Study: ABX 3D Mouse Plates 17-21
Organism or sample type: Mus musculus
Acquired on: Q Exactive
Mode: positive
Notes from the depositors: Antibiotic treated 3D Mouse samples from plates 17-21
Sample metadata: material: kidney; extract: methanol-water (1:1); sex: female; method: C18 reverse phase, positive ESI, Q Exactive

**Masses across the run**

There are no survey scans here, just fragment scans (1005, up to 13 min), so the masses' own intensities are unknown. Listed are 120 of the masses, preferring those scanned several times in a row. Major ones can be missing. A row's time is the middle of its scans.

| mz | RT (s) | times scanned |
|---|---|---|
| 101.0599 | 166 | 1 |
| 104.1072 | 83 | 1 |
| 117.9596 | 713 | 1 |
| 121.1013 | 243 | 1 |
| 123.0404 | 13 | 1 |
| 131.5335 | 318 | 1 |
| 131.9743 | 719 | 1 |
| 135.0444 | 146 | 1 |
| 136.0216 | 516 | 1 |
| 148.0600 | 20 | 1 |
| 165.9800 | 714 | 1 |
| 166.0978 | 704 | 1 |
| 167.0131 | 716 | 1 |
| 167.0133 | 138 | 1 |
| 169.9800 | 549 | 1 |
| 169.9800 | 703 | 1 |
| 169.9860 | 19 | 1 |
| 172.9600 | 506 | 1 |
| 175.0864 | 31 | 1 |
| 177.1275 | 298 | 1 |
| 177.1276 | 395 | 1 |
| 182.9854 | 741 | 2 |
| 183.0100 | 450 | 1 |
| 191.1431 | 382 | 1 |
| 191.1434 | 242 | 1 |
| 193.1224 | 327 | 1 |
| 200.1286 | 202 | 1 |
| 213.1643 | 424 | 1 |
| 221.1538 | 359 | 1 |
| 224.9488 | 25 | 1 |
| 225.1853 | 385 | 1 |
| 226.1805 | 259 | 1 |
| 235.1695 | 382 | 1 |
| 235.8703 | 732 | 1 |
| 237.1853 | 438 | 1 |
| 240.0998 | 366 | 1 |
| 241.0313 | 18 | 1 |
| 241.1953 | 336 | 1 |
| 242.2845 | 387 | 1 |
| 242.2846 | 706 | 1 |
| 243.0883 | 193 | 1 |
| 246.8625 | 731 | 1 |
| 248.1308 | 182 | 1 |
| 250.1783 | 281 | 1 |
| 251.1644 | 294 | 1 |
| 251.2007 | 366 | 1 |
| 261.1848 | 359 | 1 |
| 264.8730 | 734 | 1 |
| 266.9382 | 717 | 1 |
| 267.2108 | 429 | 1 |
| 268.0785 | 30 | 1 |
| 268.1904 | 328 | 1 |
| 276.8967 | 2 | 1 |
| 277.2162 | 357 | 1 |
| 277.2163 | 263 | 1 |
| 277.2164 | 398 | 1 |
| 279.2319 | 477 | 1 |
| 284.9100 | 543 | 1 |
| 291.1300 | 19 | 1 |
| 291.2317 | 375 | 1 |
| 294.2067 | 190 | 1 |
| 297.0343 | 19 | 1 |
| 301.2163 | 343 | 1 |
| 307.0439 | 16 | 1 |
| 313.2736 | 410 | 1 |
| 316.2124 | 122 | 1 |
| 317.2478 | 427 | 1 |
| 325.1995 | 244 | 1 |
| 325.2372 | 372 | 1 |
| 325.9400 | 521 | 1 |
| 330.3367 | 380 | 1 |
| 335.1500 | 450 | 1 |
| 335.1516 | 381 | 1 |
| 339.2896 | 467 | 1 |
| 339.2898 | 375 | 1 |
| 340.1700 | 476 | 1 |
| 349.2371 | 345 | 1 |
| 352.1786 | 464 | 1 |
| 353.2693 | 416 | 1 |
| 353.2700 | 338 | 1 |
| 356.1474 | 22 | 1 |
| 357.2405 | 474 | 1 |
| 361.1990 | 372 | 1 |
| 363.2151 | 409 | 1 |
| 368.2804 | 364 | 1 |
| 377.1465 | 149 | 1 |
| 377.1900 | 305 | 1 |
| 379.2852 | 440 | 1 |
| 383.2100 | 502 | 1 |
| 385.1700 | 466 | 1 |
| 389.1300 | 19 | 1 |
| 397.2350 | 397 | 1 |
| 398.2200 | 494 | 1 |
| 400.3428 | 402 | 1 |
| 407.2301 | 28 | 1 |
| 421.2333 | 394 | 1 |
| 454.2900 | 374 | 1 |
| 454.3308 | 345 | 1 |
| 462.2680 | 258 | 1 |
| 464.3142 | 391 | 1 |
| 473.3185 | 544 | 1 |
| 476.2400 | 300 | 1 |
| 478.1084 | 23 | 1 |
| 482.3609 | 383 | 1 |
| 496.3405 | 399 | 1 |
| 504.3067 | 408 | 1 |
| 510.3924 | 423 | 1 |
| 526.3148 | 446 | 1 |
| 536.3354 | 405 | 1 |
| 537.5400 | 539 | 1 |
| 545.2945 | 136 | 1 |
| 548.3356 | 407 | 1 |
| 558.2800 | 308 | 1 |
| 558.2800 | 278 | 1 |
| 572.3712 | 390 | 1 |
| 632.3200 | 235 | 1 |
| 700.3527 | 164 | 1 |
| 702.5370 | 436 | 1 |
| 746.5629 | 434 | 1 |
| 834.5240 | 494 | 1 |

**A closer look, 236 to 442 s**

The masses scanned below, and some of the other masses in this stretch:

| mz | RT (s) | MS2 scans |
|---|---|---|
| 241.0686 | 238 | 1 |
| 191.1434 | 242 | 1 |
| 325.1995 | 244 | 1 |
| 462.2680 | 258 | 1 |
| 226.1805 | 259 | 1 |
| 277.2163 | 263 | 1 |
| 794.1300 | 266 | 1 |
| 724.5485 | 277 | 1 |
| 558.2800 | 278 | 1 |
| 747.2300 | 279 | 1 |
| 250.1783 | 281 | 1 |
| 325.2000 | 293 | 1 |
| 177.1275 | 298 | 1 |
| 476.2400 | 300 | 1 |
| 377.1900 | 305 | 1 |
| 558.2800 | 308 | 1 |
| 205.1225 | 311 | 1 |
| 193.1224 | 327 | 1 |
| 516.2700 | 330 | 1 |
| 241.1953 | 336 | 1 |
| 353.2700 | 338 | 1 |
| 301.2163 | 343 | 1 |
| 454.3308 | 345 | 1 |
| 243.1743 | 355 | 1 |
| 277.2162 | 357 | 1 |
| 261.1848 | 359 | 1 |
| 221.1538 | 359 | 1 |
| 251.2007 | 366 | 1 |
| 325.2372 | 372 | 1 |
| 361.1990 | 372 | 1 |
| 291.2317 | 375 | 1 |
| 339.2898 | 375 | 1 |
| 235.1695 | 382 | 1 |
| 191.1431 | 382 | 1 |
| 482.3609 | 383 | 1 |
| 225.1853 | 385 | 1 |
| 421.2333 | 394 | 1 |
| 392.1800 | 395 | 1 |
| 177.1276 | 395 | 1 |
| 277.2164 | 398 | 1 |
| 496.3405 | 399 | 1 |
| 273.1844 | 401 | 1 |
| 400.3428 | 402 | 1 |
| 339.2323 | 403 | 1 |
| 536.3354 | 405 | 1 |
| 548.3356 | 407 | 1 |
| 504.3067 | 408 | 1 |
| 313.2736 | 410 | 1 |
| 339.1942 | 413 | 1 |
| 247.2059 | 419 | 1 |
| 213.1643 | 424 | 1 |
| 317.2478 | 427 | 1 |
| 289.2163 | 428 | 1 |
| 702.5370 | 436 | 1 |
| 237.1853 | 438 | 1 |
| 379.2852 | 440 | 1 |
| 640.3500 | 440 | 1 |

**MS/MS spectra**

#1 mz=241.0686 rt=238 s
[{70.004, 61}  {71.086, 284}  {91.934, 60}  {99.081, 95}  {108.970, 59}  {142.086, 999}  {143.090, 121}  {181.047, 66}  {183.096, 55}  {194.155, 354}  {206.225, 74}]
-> Fragments with one fitting formula: 99.081 C6H11O+, 71.086 C5H11+.

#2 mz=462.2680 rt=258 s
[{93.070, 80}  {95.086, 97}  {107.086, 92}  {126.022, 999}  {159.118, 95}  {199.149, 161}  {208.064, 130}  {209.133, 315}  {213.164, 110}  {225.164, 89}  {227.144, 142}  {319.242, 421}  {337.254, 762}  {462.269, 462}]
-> Ion formula probably C26H40NO4S+.

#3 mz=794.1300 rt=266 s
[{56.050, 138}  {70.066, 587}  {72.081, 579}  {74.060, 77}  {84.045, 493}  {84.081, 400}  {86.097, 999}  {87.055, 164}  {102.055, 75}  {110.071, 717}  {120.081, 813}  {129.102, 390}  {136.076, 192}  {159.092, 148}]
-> Fragments with one fitting formula: 120.081 C8H10N+, 110.071 C5H8N3+, 86.097 C5H12N+, 72.081 C4H10N+, 70.066 C4H8N+.

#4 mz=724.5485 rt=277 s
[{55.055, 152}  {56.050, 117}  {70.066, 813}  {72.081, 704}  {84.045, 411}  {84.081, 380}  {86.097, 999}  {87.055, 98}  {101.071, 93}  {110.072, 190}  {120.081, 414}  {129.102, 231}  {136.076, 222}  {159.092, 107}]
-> Fragments with one fitting formula: 120.081 C8H10N+, 86.097 C5H12N+, 84.045 C4H6NO+, 72.081 C4H10N+, 70.066 C4H8N+. Ranked ion formulas (unconfirmed): C40H74N3O8+ 0.32.

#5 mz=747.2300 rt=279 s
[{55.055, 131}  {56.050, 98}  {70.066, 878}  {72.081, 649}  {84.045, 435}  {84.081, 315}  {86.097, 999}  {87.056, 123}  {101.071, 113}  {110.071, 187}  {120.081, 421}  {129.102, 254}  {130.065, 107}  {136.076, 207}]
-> Fragments with one fitting formula: 120.081 C8H10N+, 86.097 C5H12N+, 84.045 C4H6NO+, 72.081 C4H10N+, 70.066 C4H8N+. Ranked ion formulas (unconfirmed): C40H35N4O11+ 0.08.

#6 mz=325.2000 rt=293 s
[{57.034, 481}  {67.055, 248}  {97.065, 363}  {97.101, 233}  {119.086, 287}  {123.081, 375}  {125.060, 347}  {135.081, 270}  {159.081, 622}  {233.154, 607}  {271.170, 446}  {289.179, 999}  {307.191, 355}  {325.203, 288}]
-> The ion is C18H29O5+. Another ion of the same compound would help confirm this.

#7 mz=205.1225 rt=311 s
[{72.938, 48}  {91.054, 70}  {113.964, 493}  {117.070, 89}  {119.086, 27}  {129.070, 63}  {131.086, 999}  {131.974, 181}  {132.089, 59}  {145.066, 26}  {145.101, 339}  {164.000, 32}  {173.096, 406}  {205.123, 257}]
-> The ion is C13H17O2+.

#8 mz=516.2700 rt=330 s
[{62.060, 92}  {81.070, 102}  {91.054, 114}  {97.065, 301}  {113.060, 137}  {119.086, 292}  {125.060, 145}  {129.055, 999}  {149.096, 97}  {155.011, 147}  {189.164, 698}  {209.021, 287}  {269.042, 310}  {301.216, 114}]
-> Ion formula probably C25H43NO8P+.

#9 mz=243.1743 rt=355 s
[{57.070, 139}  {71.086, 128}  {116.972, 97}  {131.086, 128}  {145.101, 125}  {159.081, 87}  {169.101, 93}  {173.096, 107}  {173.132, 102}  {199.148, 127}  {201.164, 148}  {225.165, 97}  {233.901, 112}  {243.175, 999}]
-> The ion is C17H23O+.

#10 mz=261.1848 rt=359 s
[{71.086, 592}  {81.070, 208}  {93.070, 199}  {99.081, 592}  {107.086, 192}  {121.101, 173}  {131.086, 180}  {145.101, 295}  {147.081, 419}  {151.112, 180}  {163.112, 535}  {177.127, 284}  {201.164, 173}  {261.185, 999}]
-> Neutral losses: C2H4O2 to 201.164. Tentatively the lipid FA 17:4;O (C17H26O3, [M+H-H2O]+).

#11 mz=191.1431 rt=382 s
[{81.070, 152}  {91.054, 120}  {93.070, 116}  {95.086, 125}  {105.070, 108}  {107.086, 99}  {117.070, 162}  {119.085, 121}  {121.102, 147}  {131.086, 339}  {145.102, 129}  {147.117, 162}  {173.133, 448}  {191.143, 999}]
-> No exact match. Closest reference: b-Caryophyllene oxide, C=C1CCC2OC2(C)CCC2C1CC2(C)C ([M+H]+ 221.1900), shifted by -30.0470 (-C2H6). Formula C13H18O, [M+H]+. The scaffold is a hypothesis.

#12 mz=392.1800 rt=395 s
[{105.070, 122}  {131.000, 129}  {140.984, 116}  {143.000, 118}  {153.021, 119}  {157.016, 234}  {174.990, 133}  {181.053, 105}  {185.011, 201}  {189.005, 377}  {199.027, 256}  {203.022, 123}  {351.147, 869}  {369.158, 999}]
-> Fragments with one fitting formula: 105.070 C8H9+.

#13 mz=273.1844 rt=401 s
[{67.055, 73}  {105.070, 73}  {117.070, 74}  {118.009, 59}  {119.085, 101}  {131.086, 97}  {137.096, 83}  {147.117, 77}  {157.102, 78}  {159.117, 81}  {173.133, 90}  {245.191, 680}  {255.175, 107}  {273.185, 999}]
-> Neutral losses: H2O to 255.175. Ion formula probably C18H25O2+. This scan alone may not settle the call.

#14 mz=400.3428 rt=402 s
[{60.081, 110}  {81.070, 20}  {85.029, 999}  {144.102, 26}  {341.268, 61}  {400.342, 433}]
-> [M+H]+ of CAR 16:0, C23H45NO4 (rule-based lipid annotation).

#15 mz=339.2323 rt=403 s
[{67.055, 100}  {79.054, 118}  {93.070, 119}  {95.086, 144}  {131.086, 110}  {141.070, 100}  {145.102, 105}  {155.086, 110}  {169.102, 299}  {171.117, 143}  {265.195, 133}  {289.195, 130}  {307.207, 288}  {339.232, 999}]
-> The ion is C23H31O2+.

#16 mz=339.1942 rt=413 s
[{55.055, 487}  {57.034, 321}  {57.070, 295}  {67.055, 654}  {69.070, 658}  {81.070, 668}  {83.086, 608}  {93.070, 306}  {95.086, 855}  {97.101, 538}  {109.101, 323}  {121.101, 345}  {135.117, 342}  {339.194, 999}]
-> C20H28NaO3+; most likely C20H28O3 as [M+Na]+. No structure assigned.

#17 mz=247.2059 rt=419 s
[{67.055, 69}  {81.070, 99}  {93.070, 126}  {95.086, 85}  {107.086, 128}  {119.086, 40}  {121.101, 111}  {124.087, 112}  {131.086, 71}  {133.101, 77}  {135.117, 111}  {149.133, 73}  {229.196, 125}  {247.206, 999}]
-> The ion is C17H27O+.

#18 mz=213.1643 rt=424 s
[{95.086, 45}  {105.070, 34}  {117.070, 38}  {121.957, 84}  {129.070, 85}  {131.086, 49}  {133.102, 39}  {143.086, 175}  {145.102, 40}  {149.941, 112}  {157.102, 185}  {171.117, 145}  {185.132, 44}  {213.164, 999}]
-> The ion is C16H21+.

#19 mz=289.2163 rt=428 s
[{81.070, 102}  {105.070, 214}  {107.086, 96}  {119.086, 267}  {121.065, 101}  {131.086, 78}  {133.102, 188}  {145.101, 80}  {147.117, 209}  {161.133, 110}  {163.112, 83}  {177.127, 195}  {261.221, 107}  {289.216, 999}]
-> Neutral losses: CO to 261.221. The ion is C19H29O2+. This scan alone may not settle the call.

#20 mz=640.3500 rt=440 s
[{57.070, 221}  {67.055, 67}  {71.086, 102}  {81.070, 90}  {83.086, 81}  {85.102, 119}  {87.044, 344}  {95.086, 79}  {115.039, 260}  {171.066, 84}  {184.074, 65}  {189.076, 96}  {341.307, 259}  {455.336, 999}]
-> Fragments with one fitting formula: 115.039 C5H7O3+, 87.044 C4H7O2+, 85.102 C6H13+, 71.086 C5H11+, 57.070 C4H9+. Ranked ion formulas (unconfirmed): C36H50NO9+ 0.20.

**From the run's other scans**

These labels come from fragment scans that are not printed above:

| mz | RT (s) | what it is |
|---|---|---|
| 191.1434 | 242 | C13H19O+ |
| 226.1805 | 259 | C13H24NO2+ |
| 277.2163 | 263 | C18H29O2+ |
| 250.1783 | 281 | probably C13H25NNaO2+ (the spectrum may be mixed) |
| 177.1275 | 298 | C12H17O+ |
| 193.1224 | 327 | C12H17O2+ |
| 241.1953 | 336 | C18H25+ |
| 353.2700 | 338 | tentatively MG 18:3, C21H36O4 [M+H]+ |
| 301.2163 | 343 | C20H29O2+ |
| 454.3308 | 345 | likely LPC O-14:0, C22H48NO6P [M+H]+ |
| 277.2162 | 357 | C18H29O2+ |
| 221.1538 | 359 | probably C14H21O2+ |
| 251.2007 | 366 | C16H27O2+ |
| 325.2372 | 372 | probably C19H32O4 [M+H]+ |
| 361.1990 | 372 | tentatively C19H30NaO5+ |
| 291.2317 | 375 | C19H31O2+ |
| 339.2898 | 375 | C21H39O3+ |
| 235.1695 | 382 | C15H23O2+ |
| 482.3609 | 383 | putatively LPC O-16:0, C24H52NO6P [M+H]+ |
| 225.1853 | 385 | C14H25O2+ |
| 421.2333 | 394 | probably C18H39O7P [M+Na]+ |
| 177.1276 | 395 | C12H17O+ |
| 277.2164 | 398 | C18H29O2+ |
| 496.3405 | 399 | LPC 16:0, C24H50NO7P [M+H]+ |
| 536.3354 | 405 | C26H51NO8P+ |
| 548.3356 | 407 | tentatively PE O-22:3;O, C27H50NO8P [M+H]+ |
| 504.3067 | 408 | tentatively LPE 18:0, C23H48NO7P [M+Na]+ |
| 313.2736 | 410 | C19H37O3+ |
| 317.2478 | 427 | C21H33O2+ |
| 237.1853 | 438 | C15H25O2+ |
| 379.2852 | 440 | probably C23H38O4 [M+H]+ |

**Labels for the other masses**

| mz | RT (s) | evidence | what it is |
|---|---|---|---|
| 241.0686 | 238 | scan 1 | unlabelled |
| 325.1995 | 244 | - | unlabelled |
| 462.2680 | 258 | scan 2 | tentatively C26H40NO4S+ |
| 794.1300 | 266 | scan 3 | unlabelled |
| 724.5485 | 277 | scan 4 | unlabelled |
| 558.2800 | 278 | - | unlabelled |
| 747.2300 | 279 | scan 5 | unlabelled |
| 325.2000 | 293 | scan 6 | probably C18H29O5+ |
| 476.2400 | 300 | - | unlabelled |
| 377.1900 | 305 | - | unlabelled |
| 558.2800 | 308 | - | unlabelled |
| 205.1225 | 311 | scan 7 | C13H17O2+ |
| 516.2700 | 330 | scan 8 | tentatively C25H43NO8P+ |
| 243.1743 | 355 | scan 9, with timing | probably [M+H-2H2O]+ of the molecule that gives 261.1848 (tentatively FA 17:4;O) |
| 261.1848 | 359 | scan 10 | tentatively FA 17:4;O, C17H26O3 [M+H-H2O]+ |
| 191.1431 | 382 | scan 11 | probably C13H18O [M+H]+ |
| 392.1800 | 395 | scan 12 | unlabelled |
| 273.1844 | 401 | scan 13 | tentatively C18H25O2+ |
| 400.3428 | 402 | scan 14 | CAR 16:0, C23H45NO4 [M+H]+ |
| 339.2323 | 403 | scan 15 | C23H31O2+ |
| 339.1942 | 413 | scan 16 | probably C20H28O3 [M+Na]+ |
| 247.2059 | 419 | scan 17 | C17H27O+ |
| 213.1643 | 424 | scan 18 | C16H21+ |
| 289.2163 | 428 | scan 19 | probably C19H29O2+ |
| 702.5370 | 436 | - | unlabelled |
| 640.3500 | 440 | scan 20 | unlabelled |

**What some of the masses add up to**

- At 359 s, 2 masses probably come from one molecule, tentatively FA 17:4;O (C17H26O3): 261.1848 [M+H-H2O]+ and 243.1743 [M+H-2H2O]+.